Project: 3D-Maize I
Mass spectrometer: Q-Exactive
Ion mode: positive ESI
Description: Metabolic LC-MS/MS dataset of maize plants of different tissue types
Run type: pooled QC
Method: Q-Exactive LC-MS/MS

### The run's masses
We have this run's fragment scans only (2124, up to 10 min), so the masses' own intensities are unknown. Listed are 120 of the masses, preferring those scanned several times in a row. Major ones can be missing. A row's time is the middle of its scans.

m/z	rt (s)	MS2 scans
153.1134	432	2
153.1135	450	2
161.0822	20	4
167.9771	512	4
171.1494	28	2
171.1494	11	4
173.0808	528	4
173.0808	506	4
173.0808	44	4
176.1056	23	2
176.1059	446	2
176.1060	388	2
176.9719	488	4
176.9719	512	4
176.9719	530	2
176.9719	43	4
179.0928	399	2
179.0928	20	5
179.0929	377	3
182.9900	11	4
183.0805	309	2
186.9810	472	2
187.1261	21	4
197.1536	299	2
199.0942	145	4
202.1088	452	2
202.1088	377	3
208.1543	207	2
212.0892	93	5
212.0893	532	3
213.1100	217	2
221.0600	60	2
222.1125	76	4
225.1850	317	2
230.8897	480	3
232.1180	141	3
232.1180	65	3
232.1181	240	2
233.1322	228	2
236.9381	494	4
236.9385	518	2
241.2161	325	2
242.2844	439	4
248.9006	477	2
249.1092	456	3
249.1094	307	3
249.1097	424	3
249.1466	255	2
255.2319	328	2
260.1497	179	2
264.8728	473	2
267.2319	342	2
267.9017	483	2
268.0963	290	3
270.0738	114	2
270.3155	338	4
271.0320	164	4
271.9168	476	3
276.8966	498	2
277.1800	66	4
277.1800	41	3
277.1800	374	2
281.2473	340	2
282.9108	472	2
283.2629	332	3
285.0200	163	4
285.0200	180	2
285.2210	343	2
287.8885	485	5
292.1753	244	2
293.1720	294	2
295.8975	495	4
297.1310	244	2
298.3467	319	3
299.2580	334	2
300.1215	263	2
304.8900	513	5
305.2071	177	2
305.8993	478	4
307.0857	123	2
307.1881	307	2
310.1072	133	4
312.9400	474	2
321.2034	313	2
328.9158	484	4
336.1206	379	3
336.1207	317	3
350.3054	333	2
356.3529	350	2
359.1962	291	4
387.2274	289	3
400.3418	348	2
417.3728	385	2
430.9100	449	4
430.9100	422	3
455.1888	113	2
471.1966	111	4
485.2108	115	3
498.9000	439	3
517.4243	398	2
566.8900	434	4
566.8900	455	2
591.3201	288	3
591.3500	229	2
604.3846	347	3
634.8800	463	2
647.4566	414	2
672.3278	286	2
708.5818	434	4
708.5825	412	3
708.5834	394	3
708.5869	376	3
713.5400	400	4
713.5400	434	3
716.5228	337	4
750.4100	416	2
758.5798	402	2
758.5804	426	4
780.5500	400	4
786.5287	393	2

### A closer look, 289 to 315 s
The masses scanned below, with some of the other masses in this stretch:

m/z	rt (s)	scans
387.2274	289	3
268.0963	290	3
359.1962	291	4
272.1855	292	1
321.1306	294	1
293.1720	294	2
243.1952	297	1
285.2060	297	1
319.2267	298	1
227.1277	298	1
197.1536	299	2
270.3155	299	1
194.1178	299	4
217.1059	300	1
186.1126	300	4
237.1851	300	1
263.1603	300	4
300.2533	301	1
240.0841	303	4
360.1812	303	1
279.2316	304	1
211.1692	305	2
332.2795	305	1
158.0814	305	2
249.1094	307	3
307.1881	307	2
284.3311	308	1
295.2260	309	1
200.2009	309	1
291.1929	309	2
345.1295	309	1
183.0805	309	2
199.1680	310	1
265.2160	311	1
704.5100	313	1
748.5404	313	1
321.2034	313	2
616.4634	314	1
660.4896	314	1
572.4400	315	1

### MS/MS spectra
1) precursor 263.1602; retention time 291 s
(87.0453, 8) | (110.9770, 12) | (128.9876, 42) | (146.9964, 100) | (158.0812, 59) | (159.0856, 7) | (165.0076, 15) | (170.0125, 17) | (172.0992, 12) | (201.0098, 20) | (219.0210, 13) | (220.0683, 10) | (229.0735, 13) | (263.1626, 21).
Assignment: Best ion formula, uncertain: C11H23N2O5+. A better scan would help confirm this. Some main peaks are unassigned, so the spectrum may be mixed.

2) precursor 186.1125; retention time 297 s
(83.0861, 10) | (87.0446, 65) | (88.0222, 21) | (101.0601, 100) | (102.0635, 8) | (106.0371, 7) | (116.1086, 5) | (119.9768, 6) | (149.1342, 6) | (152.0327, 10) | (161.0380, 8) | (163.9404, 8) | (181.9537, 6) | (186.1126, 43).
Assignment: Best ion formula, uncertain: C9H16NO3+. (p = 0.78).
Fragment ions:
83.0861 = C6H11+
87.0446 = C4H7O2+ (loss of C5H9NO)
101.0601 = C5H9O2+ (loss of C4H7NO)
186.1126 = C9H16NO3+ (precursor)

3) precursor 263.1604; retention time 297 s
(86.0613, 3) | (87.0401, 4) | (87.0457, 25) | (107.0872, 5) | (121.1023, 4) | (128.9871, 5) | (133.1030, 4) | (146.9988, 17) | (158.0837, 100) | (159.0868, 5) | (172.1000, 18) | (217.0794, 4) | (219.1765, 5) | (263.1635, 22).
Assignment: Best ion formula, uncertain: C11H23N2O5+. A better scan would help confirm this. (p = 0.78).
Fragment ions:
158.0837 = C10H10N2+•
172.1000 = C11H12N2+•
263.1635 = C11H23N2O5+ (precursor)

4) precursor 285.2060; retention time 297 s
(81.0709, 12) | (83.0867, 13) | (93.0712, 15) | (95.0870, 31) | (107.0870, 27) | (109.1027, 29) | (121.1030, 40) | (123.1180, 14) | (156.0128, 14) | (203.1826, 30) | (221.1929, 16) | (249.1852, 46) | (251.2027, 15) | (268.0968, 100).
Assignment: Composition C16H29O4+; not identified further.

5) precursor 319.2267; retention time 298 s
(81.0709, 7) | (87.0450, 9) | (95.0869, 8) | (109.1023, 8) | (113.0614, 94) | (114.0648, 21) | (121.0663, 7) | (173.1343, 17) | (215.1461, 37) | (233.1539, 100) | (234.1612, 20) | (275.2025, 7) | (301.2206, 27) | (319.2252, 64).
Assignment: Low-mass fragments fit 109.1023 C8H13+, 87.0450 C4H7O2+, 81.0709 C6H9+.

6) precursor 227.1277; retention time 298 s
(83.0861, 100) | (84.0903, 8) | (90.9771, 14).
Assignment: Likely formula C12H18O4 ([M+H]+, ion C12H19O4+). A better scan would help confirm this. (p = 0.91).
Fragment ions:
83.0861 = C6H11+

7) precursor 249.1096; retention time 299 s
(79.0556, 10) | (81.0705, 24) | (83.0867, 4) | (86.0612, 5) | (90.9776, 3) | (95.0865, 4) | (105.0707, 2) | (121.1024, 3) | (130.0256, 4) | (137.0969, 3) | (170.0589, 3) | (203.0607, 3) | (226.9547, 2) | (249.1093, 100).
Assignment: Best ion formula, uncertain: C12H18NaO4+. (p = 0.59).
Fragment ions:
81.0705 = C6H9+
83.0867 = C6H11+
95.0865 = C7H11+
105.0707 = C8H9+
121.1024 = C9H13+
137.0969 = C9H13O+
170.0589 = C8H10O4+•
249.1093 = C12H18NaO4+ (precursor)

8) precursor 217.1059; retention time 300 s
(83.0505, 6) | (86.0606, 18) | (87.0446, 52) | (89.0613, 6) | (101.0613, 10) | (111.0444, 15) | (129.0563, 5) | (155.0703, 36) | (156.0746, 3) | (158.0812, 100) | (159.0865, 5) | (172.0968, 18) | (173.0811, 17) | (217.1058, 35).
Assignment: [M+Na]+ of C9H14N4O; best candidate, uncertain: Azimexon, CC(C)(N1CC1C#N)N1CC1C(N)=O. This spectrum alone may not be enough to confirm it. (p = 0.54).
Fragment ions:
86.0606 = C4H8NO+
158.0812 = C8H11N2Na+•
173.0811 = C7H10N4Na+ (loss of C2H4O)
217.1058 = C9H14N4NaO+ (precursor)
Candidates for C9H14N4O [M+Na]+, with the chance of each:
Azimexon, CC(C)(N1CC1C#N)N1CC1C(N)=O (0.54)
not listed (0.46)

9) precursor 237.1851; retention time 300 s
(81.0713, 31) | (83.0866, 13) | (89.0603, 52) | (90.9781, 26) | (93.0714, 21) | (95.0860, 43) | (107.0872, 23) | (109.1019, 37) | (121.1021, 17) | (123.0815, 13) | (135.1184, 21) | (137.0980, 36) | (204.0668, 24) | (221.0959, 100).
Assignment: Likely formula C15H24O2 ([M+H]+, ion C15H25O2+).

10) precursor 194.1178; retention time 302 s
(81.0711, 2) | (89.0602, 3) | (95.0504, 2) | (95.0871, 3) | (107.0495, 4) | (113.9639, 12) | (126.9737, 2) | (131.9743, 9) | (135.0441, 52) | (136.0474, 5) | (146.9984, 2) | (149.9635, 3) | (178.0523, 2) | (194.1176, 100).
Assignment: Best ion formula, uncertain: C11H16NO2+. (p = 0.79).
Fragment ions:
107.0495 = C7H7O+ (loss of C4H9NO)
135.0441 = C8H7O2+ (loss of C3H9N)
194.1176 = C11H16NO2+ (precursor)

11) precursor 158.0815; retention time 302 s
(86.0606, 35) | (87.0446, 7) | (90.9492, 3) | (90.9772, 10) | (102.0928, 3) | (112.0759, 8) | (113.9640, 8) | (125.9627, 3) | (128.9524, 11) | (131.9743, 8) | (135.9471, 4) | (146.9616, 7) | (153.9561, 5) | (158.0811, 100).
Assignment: Best ion formula, uncertain: C7H12NO3+. May be an in-source fragment.

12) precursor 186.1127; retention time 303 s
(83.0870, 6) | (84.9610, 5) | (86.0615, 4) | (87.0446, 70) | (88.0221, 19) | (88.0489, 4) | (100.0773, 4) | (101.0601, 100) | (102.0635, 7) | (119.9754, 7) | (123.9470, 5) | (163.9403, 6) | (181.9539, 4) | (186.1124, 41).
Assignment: Composition C9H16NO3+; not identified further. A better scan would help confirm this. (p = 0.95).
Fragment ions:
87.0446 = C4H7O2+ (loss of C5H9NO)
101.0601 = C5H9O2+ (loss of C4H7NO)
186.1124 = C9H16NO3+ (precursor)

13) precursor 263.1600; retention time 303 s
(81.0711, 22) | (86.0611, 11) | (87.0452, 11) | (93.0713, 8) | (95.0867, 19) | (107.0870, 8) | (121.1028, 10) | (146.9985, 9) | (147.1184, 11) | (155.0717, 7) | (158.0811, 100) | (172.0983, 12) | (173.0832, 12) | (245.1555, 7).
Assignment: Best ion formula, uncertain: C11H23N2O5+. A better scan would help confirm this. (p = 0.78).
Fragment ions:
81.0711 = C6H9+
86.0611 = C4H8NO+
87.0452 = C4H7O2+
95.0867 = C7H11+
155.0717 = C8H11O3+
158.0811 = C7H12NO3+
172.0983 = C8H14NO3+ (loss of C3H9NO2)
173.0832 = C11H11NO+•

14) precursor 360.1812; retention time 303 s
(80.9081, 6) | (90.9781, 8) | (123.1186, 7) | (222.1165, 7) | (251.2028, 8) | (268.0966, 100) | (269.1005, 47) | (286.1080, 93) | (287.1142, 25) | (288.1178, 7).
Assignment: Composition C20H26NO5+; not identified further. A better scan would help confirm this.

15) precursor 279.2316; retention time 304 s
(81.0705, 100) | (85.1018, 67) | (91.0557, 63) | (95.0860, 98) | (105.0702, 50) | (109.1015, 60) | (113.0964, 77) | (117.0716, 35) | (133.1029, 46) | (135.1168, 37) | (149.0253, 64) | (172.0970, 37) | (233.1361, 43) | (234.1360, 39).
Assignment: Low-mass fragments fit 135.1168 C10H15+, 113.0964 C7H13O+, 109.1015 C8H13+, 105.0702 C8H9+, 95.0860 C7H11+, 85.1018 C6H13+, 81.0705 C6H9+. Candidate ion formulas, none certain: C18H31O2+, score 0.30.

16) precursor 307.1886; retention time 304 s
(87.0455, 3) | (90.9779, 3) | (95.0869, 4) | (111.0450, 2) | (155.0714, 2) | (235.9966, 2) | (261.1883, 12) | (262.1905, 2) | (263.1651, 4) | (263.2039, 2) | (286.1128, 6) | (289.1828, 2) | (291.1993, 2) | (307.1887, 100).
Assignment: Best ion formula, uncertain: C16H28NaO4+. A better scan would help confirm this.

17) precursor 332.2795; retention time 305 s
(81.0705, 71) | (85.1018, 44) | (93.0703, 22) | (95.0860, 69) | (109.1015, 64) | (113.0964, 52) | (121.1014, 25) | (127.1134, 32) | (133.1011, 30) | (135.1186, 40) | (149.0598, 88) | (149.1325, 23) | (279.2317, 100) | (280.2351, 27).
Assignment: Likely formula C18H34O4 ([M+NH4]+, ion C18H38NO4+). (p = 0.94).
Fragment ions:
81.0705 = C6H9+
85.1018 = C6H13+
93.0703 = C7H9+
95.0860 = C7H11+
109.1015 = C8H13+
113.0964 = C7H13O+
121.1014 = C9H13+
133.1011 = C10H13+
149.1325 = C11H17+
279.2317 = C18H31O2+ (loss of 2 H2O + NH3)

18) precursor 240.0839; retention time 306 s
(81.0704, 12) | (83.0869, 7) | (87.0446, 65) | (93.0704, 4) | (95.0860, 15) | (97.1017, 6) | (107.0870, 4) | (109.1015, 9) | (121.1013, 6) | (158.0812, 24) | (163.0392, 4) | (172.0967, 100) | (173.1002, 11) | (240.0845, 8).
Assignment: Likely formula C9H15NO5 ([M+Na]+, ion C9H15NNaO5+). Another ion of the same compound would help confirm this. (p = 0.77).
Fragment ions:
81.0704 = C6H9+
87.0446 = C4H7O2+
93.0704 = C7H9+
95.0860 = C7H11+
97.1017 = C7H13+
109.1015 = C8H13+
158.0812 = C7H12NO3+ (loss of C2H3NaO2)
163.0392 = C9H7O3+
172.0967 = C8H14NO3+ (loss of CHNaO2)
240.0845 = C9H15NNaO5+ (precursor)

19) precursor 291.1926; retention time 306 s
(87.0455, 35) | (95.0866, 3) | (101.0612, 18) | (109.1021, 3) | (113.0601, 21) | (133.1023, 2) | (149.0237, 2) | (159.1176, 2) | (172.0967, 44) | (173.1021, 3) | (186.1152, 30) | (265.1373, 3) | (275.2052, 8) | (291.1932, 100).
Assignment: Low-mass fragments fit 113.0601 C6H9O2+, 109.1021 C8H13+, 95.0866 C7H11+.

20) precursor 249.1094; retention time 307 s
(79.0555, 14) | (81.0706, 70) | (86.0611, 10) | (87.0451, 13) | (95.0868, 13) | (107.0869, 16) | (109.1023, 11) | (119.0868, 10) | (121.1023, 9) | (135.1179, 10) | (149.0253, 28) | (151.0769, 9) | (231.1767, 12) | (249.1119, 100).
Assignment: Best ion formula, uncertain: C12H18NaO4+. (p = 0.59).
Fragment ions:
79.0555 = C6H7+
81.0706 = C6H9+
87.0451 = C4H7O2+
95.0868 = C7H11+
107.0869 = C8H11+
109.1023 = C8H13+
119.0868 = C9H11+
121.1023 = C9H13+
135.1179 = C10H15+
249.1119 = C12H18NaO4+ (precursor)

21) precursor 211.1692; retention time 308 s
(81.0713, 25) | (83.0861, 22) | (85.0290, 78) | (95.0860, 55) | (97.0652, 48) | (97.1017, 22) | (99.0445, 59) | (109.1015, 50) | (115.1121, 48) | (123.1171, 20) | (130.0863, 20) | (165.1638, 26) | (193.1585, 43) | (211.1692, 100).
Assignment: Likely formula C13H22O2 ([M+H]+, ion C13H23O2+). (p = 0.77).
Fragment ions:
83.0861 = C6H11+
85.0290 = C4H5O2+
95.0860 = C7H11+
97.0652 = C6H9O+
97.1017 = C7H13+
99.0445 = C5H7O2+
109.1015 = C8H13+
115.1121 = C7H15O+ (loss of C6H8O)
123.1171 = C9H15+ (loss of C4H8O2)
165.1638 = C12H21+ (loss of CH2O2)
193.1585 = C13H21O+ (loss of H2O)
211.1692 = C13H23O2+ (precursor)

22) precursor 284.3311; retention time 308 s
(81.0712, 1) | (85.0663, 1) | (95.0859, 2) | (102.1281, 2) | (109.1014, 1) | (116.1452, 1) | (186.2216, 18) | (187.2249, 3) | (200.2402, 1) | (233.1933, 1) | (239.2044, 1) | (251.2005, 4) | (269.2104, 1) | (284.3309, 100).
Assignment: Best ion formula, uncertain: C19H42N+. (p = 0.77). Class: Organonitrogen compounds.
Fragment ions:
102.1281 = C6H16N+
186.2216 = C12H28N+ (loss of C7H14)
284.3309 = C19H42N+ (precursor)

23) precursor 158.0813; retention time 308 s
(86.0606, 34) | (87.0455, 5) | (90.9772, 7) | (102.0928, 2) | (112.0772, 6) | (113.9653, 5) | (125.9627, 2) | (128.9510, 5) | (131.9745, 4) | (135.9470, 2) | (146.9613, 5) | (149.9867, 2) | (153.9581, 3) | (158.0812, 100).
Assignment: Composition C7H12NO3+; not identified further. A better scan would help confirm this.

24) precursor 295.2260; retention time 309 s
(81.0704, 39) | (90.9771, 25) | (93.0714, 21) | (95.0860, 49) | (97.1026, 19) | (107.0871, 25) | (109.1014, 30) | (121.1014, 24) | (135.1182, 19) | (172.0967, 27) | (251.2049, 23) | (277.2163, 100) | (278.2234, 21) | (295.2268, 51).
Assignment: Composition C18H31O3+; not identified further. A better scan would help confirm this. (p = 0.98).
Fragment ions:
81.0704 = C6H9+
95.0860 = C7H11+
109.1014 = C8H13+
121.1014 = C9H13+
135.1182 = C10H15+
277.2163 = C18H29O2+ (loss of H2O)
295.2268 = C18H31O3+ (precursor)

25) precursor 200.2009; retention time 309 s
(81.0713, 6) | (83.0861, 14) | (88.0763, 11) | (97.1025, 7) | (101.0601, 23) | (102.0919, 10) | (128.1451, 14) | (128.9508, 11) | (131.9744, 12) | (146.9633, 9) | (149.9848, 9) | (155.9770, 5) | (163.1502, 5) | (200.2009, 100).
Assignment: Likely formula C12H25NO ([M+H]+, ion C12H26NO+).

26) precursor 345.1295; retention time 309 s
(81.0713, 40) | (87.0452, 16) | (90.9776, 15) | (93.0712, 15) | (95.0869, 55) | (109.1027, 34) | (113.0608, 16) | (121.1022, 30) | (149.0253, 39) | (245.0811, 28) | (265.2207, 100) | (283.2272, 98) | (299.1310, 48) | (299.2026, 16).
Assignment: Low-mass fragments fit 121.1022 C9H13+, 113.0608 C6H9O2+.

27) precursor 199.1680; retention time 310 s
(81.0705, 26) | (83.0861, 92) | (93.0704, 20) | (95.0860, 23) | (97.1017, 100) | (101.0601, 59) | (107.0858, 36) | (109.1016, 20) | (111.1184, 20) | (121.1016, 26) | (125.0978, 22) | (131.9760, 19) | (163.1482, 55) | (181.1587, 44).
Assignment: Likely formula C12H22O2 ([M+H]+, ion C12H23O2+). (p = 0.80).
Fragment ions:
81.0705 = C6H9+
83.0861 = C6H11+
93.0704 = C7H9+
95.0860 = C7H11+
97.1017 = C7H13+
101.0601 = C5H9O2+ (loss of C7H14)
107.0858 = C8H11+
109.1016 = C8H13+ (loss of C4H10O2)
121.1016 = C9H13+
163.1482 = C12H19+ (loss of 2 H2O)
181.1587 = C12H21O+ (loss of H2O)

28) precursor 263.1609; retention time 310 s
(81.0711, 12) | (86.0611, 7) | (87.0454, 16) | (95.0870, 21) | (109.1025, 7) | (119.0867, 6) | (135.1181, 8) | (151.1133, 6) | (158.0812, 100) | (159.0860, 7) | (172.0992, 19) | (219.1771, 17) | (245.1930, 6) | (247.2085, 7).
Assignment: Best ion formula, uncertain: C11H23N2O5+. A better scan would help confirm this. (p = 0.78).
Fragment ions:
81.0711 = C6H9+
86.0611 = C4H8NO+
109.1025 = C8H13+
119.0867 = C9H11+
135.1181 = C10H15+
158.0812 = C7H12NO3+
172.0992 = C11H12N2+•

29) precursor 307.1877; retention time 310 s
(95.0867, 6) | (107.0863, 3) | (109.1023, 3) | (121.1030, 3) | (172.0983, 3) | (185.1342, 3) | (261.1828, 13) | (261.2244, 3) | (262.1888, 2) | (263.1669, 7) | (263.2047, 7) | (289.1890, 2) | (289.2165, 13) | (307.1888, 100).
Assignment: Best ion formula, uncertain: C16H28NaO4+. Another ion of the same compound would help confirm this.

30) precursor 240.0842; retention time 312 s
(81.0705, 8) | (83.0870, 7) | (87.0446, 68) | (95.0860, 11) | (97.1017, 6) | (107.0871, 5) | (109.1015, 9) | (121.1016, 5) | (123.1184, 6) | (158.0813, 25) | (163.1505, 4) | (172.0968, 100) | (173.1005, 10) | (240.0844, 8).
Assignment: Low-mass fragments fit 87.0446 C4H7O2+, 81.0705 C6H9+. Candidate ion formulas, none certain: C9H15NNaO5+, score 0.12.

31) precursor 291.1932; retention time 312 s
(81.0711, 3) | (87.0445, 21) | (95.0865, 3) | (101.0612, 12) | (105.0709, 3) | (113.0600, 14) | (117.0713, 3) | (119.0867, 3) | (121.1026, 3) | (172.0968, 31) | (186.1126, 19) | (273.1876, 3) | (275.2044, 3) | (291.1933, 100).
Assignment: Low-mass fragments fit 113.0600 C6H9O2+, 95.0865 C7H11+, 87.0445 C4H7O2+.

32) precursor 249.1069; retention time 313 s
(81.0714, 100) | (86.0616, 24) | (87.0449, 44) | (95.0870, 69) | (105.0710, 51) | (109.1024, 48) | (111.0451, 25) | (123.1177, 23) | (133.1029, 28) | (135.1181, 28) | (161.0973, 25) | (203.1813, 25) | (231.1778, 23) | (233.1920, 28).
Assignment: Low-mass fragments fit 135.1181 C10H15+, 123.1177 C9H15+, 105.0710 C8H9+.

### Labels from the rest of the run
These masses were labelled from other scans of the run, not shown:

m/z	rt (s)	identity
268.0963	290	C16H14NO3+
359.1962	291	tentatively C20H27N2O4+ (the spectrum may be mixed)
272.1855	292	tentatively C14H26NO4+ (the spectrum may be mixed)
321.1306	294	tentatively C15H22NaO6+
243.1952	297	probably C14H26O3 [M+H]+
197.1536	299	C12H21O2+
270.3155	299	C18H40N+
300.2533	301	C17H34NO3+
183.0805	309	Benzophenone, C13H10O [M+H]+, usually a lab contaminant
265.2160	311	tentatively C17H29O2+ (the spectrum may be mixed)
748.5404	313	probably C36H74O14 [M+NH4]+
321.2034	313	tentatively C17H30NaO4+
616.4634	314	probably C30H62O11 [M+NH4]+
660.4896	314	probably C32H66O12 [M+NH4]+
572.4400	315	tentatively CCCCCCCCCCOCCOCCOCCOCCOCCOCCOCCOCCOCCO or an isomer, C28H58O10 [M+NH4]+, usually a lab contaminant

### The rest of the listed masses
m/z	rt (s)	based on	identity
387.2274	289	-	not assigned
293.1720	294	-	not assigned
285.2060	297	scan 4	probably C16H29O4+
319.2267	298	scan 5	not assigned
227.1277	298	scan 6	probably C12H18O4 [M+H]+
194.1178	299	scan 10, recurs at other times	tentatively C11H16NO2+ (perhaps background, or a peak's tail)
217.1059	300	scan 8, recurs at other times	tentatively Azimexon, C9H14N4O [M+Na]+ (perhaps background, or a peak's tail)
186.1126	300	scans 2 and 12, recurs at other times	tentatively C9H16NO3+ (perhaps background, or a peak's tail)
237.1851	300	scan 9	probably C15H24O2 [M+H]+
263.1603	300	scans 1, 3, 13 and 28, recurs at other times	tentatively C11H23N2O5+ (the spectrum may be mixed) (perhaps background, or a peak's tail)
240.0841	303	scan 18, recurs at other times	probably C9H15NO5 [M+Na]+ (perhaps background, or a peak's tail)
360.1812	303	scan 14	probably C20H26NO5+
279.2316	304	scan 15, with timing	probably [M+H-2H2O]+ of the molecule that gives 332.2795 (C18H34O4)
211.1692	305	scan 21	probably C13H22O2 [M+H]+
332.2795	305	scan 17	probably C18H34O4 [M+NH4]+
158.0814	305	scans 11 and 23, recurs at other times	tentatively C7H12NO3+ (perhaps background, or a peak's tail)
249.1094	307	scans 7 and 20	tentatively C12H18NaO4+
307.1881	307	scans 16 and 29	tentatively C16H28NaO4+
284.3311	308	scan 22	tentatively C19H42N+
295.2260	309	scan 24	probably C18H31O3+
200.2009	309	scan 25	probably C12H25NO [M+H]+
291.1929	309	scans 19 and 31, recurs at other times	not assigned (perhaps background, or a peak's tail)
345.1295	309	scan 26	not assigned
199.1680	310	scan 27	probably C12H22O2 [M+H]+
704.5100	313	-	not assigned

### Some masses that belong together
- At 305 s, 2 masses probably come from one molecule, C18H34O4: 332.2795 [M+NH4]+ and 279.2316 [M+H-2H2O]+.